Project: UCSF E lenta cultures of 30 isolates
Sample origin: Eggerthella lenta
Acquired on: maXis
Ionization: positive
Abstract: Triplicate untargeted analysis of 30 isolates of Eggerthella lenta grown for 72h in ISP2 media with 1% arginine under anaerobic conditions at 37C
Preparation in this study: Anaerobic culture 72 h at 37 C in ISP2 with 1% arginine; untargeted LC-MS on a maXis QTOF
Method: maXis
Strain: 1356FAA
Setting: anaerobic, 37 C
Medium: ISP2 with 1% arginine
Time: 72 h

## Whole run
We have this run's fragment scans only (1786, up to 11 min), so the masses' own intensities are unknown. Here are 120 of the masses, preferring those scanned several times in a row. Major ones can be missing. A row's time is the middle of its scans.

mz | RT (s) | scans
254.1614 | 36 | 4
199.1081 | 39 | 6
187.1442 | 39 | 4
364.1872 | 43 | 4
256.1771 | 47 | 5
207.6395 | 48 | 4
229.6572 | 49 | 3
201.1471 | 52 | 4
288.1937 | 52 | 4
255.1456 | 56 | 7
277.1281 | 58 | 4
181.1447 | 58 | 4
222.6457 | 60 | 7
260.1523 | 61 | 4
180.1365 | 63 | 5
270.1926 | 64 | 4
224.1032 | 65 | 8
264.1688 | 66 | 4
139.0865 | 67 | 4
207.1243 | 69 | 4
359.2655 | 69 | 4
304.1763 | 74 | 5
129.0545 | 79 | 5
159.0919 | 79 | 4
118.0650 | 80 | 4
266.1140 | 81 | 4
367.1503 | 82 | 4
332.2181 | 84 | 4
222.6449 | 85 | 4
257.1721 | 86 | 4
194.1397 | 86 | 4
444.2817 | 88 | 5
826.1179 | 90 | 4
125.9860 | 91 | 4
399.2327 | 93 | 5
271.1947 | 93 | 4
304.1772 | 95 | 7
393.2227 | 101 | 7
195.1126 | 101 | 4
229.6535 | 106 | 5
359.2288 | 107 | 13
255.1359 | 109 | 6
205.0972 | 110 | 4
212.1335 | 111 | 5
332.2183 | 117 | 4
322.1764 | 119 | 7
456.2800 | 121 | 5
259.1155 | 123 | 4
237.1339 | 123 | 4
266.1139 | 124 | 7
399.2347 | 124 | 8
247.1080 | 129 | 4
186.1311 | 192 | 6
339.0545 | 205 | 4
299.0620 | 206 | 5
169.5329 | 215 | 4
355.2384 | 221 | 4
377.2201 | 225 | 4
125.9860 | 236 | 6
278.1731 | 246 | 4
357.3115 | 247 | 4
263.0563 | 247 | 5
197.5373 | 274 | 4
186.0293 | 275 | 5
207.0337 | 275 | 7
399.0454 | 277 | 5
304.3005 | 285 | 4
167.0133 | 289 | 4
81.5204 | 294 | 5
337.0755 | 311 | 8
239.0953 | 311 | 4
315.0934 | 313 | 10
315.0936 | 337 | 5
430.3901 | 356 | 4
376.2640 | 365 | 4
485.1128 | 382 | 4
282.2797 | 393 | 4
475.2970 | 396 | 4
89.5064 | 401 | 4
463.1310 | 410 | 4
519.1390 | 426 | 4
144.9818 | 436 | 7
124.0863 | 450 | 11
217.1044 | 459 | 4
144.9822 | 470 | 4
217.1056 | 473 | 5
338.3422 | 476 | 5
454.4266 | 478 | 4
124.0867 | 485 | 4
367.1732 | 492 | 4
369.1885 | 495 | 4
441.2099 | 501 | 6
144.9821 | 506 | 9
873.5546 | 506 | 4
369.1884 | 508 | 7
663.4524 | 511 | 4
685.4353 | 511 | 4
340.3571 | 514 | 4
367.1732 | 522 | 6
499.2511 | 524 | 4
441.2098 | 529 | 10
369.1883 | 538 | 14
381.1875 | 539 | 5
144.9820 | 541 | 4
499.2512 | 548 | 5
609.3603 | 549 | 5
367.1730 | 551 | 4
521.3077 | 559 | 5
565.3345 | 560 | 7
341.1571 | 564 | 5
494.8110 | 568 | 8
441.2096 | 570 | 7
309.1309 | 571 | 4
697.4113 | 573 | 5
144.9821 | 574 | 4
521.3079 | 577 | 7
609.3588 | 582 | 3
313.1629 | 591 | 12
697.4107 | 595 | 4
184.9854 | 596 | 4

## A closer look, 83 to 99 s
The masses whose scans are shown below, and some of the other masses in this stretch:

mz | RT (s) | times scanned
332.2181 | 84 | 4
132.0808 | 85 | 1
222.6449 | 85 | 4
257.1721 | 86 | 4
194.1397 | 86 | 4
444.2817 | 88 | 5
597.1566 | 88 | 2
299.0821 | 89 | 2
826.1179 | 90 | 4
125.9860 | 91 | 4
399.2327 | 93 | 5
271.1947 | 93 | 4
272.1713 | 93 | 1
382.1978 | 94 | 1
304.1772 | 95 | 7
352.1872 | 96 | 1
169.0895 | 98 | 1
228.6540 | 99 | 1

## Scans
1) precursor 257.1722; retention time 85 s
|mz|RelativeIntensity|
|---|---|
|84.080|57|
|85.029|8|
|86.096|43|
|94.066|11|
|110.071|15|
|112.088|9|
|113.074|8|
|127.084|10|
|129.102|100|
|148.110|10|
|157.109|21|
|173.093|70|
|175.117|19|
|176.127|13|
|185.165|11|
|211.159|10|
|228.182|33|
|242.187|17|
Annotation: Fragments with one fitting formula: 110.071 C5H8N3+, 86.096 C5H12N+, 84.080 C5H10N+. Commonly read as 110.071 (histidine immonium), 86.096 (leucine or isoleucine immonium), 84.080 (lysine or pipecolate immonium), though other structures fit. Formula: undetermined. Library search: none.

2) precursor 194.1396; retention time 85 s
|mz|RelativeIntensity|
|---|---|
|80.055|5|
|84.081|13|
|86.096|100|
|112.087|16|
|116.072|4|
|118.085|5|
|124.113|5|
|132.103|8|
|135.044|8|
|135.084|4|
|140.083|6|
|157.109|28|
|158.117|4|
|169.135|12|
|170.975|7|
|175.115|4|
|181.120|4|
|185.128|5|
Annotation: Best ion formula, uncertain: C8H20NO4+. A better scan would help confirm this. Estimated probability 0.81.
Peak assignments:
  m/z 132.103 C6H14NO2+
  m/z 116.072 C5H10NO2+
  m/z 86.096 C5H12N+
  m/z 84.081 C5H10N+

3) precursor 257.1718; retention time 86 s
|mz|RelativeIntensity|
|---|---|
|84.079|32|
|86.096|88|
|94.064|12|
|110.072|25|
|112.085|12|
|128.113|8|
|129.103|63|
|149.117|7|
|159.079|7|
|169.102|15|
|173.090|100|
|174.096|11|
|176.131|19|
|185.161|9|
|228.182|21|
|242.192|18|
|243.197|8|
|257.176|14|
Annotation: Fragments with one fitting formula: 149.117 C7H17O3+, 86.096 C5H12N+. Commonly read as 86.096 (leucine or isoleucine immonium), though other structures fit. Formula: undetermined. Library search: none.

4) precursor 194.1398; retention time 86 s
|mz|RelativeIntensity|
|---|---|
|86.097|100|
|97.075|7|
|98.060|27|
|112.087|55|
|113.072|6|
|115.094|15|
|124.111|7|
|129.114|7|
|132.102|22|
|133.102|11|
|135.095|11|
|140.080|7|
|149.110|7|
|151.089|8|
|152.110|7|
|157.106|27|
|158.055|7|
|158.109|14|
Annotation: Best ion formula, uncertain: C8H20NO4+. A better scan would help confirm this. Estimated probability 0.82.
Peak assignments:
  m/z 132.102 C6H14NO2+
  m/z 98.060 C5H8NO+
  m/z 86.097 C5H12N+

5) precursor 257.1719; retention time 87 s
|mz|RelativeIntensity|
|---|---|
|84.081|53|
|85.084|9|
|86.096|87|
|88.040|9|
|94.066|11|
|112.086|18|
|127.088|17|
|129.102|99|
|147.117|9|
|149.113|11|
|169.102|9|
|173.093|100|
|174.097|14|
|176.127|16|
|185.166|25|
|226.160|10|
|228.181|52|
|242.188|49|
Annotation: Fragments with one fitting formula: 86.096 C5H12N+, 84.081 C5H10N+. Commonly read as 86.096 (leucine or isoleucine immonium), 84.081 (lysine or pipecolate immonium), though other structures fit. Formula: undetermined. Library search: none.

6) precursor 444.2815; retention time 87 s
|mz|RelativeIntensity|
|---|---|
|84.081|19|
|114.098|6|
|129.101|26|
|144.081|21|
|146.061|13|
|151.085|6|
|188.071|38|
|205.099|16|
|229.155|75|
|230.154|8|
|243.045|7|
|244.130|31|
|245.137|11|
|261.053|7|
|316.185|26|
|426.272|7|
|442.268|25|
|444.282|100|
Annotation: Ion C20H38N5O6+, likely [M+H]+ of C20H37N5O6; structure open. Estimated probability 0.94.
Peak assignments:
  m/z 444.282 precursor
  m/z 426.272 C20H36N5O5+
  m/z 244.130 C10H18N3O4+
  m/z 230.154 C15H20NO+
  m/z 229.155 C11H21N2O3+
  m/z 205.099 C11H13N2O2+
  m/z 188.071 C11H10NO2+
  m/z 146.061 C9H8NO+
  m/z 144.081 C10H10N+
  m/z 84.081 C5H10N+

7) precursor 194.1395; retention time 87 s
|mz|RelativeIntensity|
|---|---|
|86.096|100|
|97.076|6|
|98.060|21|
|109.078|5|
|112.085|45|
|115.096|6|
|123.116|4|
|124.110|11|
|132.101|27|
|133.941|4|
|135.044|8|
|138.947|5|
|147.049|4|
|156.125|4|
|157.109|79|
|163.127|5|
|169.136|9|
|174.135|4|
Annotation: Best ion formula, uncertain: C8H20NO4+. A better scan would help confirm this. Estimated probability 0.82.
Peak assignments:
  m/z 132.101 C6H14NO2+
  m/z 98.060 C5H8NO+
  m/z 86.096 C5H12N+

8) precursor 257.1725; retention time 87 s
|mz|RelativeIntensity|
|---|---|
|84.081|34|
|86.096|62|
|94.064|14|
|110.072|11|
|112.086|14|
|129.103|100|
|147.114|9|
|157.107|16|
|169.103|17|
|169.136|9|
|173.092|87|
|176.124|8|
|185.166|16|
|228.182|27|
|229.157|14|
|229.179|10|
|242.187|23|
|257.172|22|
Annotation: Fragments with one fitting formula: 86.096 C5H12N+, 84.081 C5H10N+. Commonly read as 86.096 (leucine or isoleucine immonium), 84.081 (lysine or pipecolate immonium), though other structures fit. Formula: undetermined. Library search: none.

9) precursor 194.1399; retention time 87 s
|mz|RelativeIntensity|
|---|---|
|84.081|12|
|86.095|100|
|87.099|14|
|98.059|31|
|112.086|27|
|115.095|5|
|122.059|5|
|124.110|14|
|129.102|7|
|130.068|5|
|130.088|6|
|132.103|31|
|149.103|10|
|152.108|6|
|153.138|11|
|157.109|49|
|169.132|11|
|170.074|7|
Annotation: Best ion formula, uncertain: C8H20NO4+. A better scan would help confirm this.

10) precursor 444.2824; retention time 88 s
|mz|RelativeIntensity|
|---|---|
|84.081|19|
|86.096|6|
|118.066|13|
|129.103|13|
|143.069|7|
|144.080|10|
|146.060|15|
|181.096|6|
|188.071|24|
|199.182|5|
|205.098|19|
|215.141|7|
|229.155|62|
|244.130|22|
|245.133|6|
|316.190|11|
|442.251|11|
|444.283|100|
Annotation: Ion C20H38N5O6+, likely [M+H]+ of C20H37N5O6; structure open. Estimated probability 0.94.
Peak assignments:
  m/z 444.283 precursor
  m/z 244.130 C10H18N3O4+
  m/z 229.155 C11H21N2O3+
  m/z 215.141 C10H19N2O3+
  m/z 205.098 C11H13N2O2+
  m/z 188.071 C11H10NO2+
  m/z 146.060 C9H8NO+
  m/z 129.103 C6H13N2O+
  m/z 118.066 C8H8N+
  m/z 86.096 C5H12N+
  m/z 84.081 C5H10N+

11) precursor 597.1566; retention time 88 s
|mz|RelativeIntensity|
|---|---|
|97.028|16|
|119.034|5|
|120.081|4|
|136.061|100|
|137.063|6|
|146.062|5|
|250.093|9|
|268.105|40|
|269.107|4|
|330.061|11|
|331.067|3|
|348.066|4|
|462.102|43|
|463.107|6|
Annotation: Ion C20H26N10O10P+, likely [M+H]+ of C20H25N10O10P; structure open. Estimated probability 0.97. Likely class: Purine nucleotides.
Peak assignments:
  m/z 119.034 C4H7O4+
Chance of each structure for C20H25N10O10P [M+H]+:
  0.46 Nc1ncnc2c1ncn2C1OC(COP(=O)(O)OC2C(CO)OC(n3cnc4c(N)ncnc43)C2O)C(O)C1O
  0.18 Nc1ncnc2c1ncn2C1OC(COP(=O)(O)OC2C(O)C(CO)OC2n2cnc3c(N)ncnc32)C(O)C1O
  0.03 Nc1ncnc2c1ncn2C1OC(COP(=O)(O)OCC2OC(n3cnc4c(N)ncnc43)C(O)C2O)C(O)C1O
  0.03 Nc1ncnc2c1ncn2C1OC(CO)C(OP(=O)(O)OC2C(CO)OC(n3cnc4c(N)ncnc43)C2O)C1O
  0.30 something else

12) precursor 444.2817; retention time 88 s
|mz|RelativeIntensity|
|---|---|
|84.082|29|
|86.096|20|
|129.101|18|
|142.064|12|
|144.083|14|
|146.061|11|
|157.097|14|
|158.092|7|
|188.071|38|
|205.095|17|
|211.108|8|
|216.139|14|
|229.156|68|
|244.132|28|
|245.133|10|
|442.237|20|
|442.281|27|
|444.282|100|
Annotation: Ion C20H38N5O6+, likely [M+H]+ of C20H37N5O6; structure open. Estimated probability 0.93.
Peak assignments:
  m/z 444.282 precursor
  m/z 229.156 C11H21N2O3+
  m/z 216.139 C14H18NO+
  m/z 211.108 C10H15N2O3+
  m/z 188.071 C11H10NO2+
  m/z 157.097 C7H13N2O2+
  m/z 146.061 C9H8NO+
  m/z 86.096 C5H12N+
  m/z 84.082 C5H10N+

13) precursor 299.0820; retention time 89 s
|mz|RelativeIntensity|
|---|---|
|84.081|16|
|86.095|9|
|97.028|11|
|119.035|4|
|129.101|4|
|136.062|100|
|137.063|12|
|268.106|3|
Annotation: Best ion formula, uncertain: C11H15N4O4S+. This spectrum alone may not be enough to confirm it. Estimated probability 0.60.
Peak assignments:
  m/z 136.062 C4H10NO4+
  m/z 97.028 C5H5O2+
  m/z 84.081 C5H10N+
Chance of each structure for C11H14N4O4S [M+H]+:
  0.37 5'-Methylthioinosine, CSCC1OC(n2cnc3c(=O)[nH]cnc32)C(O)C1O
  0.03 CSC1OC(Cn2cnc3c(=O)[nH]cnc32)C(O)C1O
  0.60 something else

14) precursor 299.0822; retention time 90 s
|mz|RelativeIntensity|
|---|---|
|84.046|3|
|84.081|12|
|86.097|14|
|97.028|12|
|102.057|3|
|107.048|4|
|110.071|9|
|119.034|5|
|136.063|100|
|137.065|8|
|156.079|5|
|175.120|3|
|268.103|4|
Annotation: Best ion formula, uncertain: C11H15N4O4S+. This spectrum alone may not be enough to confirm it. Estimated probability 0.61.
Peak assignments:
  m/z 136.063 C7H8N2O+•
  m/z 119.034 C4H7O4+
  m/z 110.071 C5H8N3+
  m/z 97.028 C5H5O2+
  m/z 86.097 C5H12N+
  m/z 84.081 C5H10N+
Chance of each structure for C11H14N4O4S [M+H]+:
  0.37 5'-Methylthioinosine, CSCC1OC(n2cnc3c(=O)[nH]cnc32)C(O)C1O
  0.03 CSC1OC(Cn2cnc3c(=O)[nH]cnc32)C(O)C1O
  0.60 something else

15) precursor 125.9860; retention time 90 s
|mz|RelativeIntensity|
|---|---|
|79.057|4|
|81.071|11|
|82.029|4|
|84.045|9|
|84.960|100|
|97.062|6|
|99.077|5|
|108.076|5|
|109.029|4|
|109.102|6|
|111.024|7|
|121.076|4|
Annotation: Likely inorganic or metal-containing ion. Estimated probability 0.80.

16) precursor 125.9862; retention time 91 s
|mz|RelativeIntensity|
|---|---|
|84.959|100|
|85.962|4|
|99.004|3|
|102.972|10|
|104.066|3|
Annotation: Reads as calcium adduct ion (CaC3H4NO2+). Estimated probability 0.65.

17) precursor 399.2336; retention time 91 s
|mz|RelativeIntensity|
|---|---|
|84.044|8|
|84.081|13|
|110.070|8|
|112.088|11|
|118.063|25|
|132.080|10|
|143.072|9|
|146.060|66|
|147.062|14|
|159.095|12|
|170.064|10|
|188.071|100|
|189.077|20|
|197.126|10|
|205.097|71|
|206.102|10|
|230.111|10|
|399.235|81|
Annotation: Tentatively Pyroglutamylisoleucylarginine, CCC(C)C(NC(=O)C1CCC(=O)N1)C(=O)NC(CCCN=C(N)N)C(=O)O or a related isomer (C17H30N6O5, [M+H]+). Estimated probability 0.65.
Peak assignments:
  m/z 399.235 precursor
  m/z 205.097 C11H13N2O2+
  m/z 197.126 C5H17N4O4+
  m/z 188.071 C11H10NO2+
  m/z 146.060 C9H8NO+
  m/z 132.080 C9H10N+
  m/z 112.088 C5H10N3+
  m/z 84.081 C5H10N+
  m/z 84.044 C4H6NO+

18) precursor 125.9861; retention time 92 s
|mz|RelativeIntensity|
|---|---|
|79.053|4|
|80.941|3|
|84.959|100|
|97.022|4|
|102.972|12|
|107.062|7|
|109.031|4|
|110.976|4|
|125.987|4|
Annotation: Reads as calcium adduct ion (CaC3H4NO2+). Estimated probability 0.65.

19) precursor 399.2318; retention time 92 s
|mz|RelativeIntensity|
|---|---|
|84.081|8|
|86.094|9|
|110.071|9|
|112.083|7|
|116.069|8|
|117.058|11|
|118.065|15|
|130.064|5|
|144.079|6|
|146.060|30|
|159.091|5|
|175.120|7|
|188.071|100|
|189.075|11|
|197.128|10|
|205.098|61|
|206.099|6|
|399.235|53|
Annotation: Fragments with one fitting formula: 118.065 C8H8N+, 110.071 C5H8N3+, 84.081 C5H10N+. Formula: undetermined. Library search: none.

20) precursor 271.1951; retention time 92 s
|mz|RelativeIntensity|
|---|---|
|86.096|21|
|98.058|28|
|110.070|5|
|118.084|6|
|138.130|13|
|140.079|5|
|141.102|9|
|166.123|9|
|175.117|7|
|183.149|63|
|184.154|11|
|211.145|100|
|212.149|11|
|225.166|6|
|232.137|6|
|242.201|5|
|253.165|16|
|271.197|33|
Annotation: Fragments with one fitting formula: 86.096 C5H12N+. Commonly read as 86.096 (leucine or isoleucine immonium), though other structures fit. Formula: undetermined. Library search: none.

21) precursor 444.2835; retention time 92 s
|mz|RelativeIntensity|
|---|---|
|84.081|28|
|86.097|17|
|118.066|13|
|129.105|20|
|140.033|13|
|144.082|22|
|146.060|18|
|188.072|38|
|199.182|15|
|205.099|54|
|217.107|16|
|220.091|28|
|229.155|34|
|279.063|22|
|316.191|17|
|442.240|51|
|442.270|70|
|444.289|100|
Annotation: Fragments with one fitting formula: 144.082 C10H10N+, 118.066 C8H8N+, 86.097 C5H12N+, 84.081 C5H10N+. Commonly read as 86.097 (leucine or isoleucine immonium), 84.081 (lysine or pipecolate immonium), though other structures fit. Formula: undetermined. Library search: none.

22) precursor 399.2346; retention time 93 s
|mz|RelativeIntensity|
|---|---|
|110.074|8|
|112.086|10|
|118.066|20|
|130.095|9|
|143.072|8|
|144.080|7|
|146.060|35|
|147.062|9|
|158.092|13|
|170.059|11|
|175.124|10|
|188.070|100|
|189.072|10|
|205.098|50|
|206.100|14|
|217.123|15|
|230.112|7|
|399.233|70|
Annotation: Tentatively Pyroglutamylisoleucylarginine, CCC(C)C(NC(=O)C1CCC(=O)N1)C(=O)NC(CCCN=C(N)N)C(=O)O or a related isomer (C17H30N6O5, [M+H]+). Estimated probability 0.63.
Peak assignments:
  m/z 399.233 precursor
  m/z 205.098 C11H13N2O2+
  m/z 188.070 C11H10NO2+
  m/z 175.124 C11H15N2+
  m/z 146.060 C9H8NO+
  m/z 118.066 C8H8N+

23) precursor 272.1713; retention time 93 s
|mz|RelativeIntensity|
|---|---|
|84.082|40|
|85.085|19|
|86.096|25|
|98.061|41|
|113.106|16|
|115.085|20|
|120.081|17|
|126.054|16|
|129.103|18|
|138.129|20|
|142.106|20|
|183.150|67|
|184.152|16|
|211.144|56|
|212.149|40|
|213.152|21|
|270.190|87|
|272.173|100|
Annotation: Precursor loses C2H4O2 to 212.149. Fragments with one fitting formula: 129.103 C6H13N2O+, 86.096 C5H12N+. Commonly read as 86.096 (leucine or isoleucine immonium), though other structures fit. Formula: undetermined. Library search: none.

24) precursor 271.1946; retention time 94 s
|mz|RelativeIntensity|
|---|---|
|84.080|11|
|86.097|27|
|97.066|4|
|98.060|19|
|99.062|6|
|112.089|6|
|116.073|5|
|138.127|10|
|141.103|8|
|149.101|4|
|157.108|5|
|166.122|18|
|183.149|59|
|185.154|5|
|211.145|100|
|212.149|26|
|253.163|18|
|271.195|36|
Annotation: Fragments with one fitting formula: 86.097 C5H12N+, 84.080 C5H10N+. Commonly read as 86.097 (leucine or isoleucine immonium), though other structures fit. Formula: undetermined. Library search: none.

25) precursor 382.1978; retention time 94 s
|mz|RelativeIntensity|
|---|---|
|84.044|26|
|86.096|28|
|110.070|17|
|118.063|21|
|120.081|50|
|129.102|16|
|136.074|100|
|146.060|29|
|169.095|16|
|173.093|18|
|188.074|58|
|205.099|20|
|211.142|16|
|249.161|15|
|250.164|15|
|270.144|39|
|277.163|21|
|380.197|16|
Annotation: Best ion formula, uncertain: C18H28N3O6+. A better scan would help confirm this.

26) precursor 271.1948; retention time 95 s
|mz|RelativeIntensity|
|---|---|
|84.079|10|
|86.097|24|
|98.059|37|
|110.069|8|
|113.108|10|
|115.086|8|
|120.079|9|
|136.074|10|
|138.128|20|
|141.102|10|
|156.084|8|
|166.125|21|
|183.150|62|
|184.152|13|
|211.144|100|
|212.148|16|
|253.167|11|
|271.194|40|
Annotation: Fragments with one fitting formula: 138.128 C9H16N+, 113.108 C6H13N2+, 86.097 C5H12N+. Commonly read as 86.097 (leucine or isoleucine immonium), though other structures fit. Formula: undetermined. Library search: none.

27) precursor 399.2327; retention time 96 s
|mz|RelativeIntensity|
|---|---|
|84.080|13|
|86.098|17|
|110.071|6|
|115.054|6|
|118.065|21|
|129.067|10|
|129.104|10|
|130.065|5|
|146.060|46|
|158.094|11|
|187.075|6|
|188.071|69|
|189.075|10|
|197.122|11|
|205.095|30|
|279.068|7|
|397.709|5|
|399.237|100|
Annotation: Tentatively Pyroglutamylisoleucylarginine, CCC(C)C(NC(=O)C1CCC(=O)N1)C(=O)NC(CCCN=C(N)N)C(=O)O or a related isomer (C17H30N6O5, [M+H]+). Estimated probability 0.63.
Peak assignments:
  m/z 399.237 precursor
  m/z 197.122 C14H15N+•
  m/z 188.071 C11H10NO2+
  m/z 187.075 C12H11O2+
  m/z 146.060 C9H8NO+
  m/z 130.065 C9H8N+
  m/z 129.104 C6H13N2O+
  m/z 129.067 C5H9N2O2+
  m/z 118.065 C8H8N+
  m/z 115.054 C9H7+
  m/z 110.071 C5H8N3+
  m/z 84.080 C5H10N+

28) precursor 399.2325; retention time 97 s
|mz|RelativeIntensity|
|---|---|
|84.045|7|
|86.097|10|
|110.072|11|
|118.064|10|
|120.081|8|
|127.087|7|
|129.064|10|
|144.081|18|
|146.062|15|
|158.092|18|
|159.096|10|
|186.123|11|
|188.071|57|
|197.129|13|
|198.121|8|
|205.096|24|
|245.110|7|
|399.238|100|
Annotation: Fragments with one fitting formula: 158.092 C6H12N3O2+, 144.081 C10H10N+, 120.081 C8H10N+, 86.097 C5H12N+, 84.045 C4H6NO+. Commonly read as 86.097 (leucine or isoleucine immonium), though other structures fit. Formula: undetermined. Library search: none.

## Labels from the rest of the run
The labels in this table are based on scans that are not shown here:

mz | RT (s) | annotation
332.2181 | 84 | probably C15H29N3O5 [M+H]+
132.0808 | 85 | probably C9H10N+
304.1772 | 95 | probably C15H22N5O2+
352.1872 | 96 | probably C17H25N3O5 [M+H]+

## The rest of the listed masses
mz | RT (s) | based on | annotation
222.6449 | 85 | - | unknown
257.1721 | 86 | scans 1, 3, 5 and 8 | unknown
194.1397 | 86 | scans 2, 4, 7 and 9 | tentatively C8H20NO4+
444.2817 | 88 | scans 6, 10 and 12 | probably C20H37N5O6 [M+H]+
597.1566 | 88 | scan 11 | probably C20H25N10O10P [M+H]+
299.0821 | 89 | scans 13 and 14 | tentatively C11H15N4O4S+
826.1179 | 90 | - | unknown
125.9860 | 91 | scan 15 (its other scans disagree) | probably an inorganic or metal-containing ion
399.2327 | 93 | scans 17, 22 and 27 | tentatively Pyroglutamylisoleucylarginine or an isomer, C17H30N6O5 [M+H]+
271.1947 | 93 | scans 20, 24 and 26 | unknown
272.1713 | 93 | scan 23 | unknown
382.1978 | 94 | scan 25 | tentatively C18H28N3O6+
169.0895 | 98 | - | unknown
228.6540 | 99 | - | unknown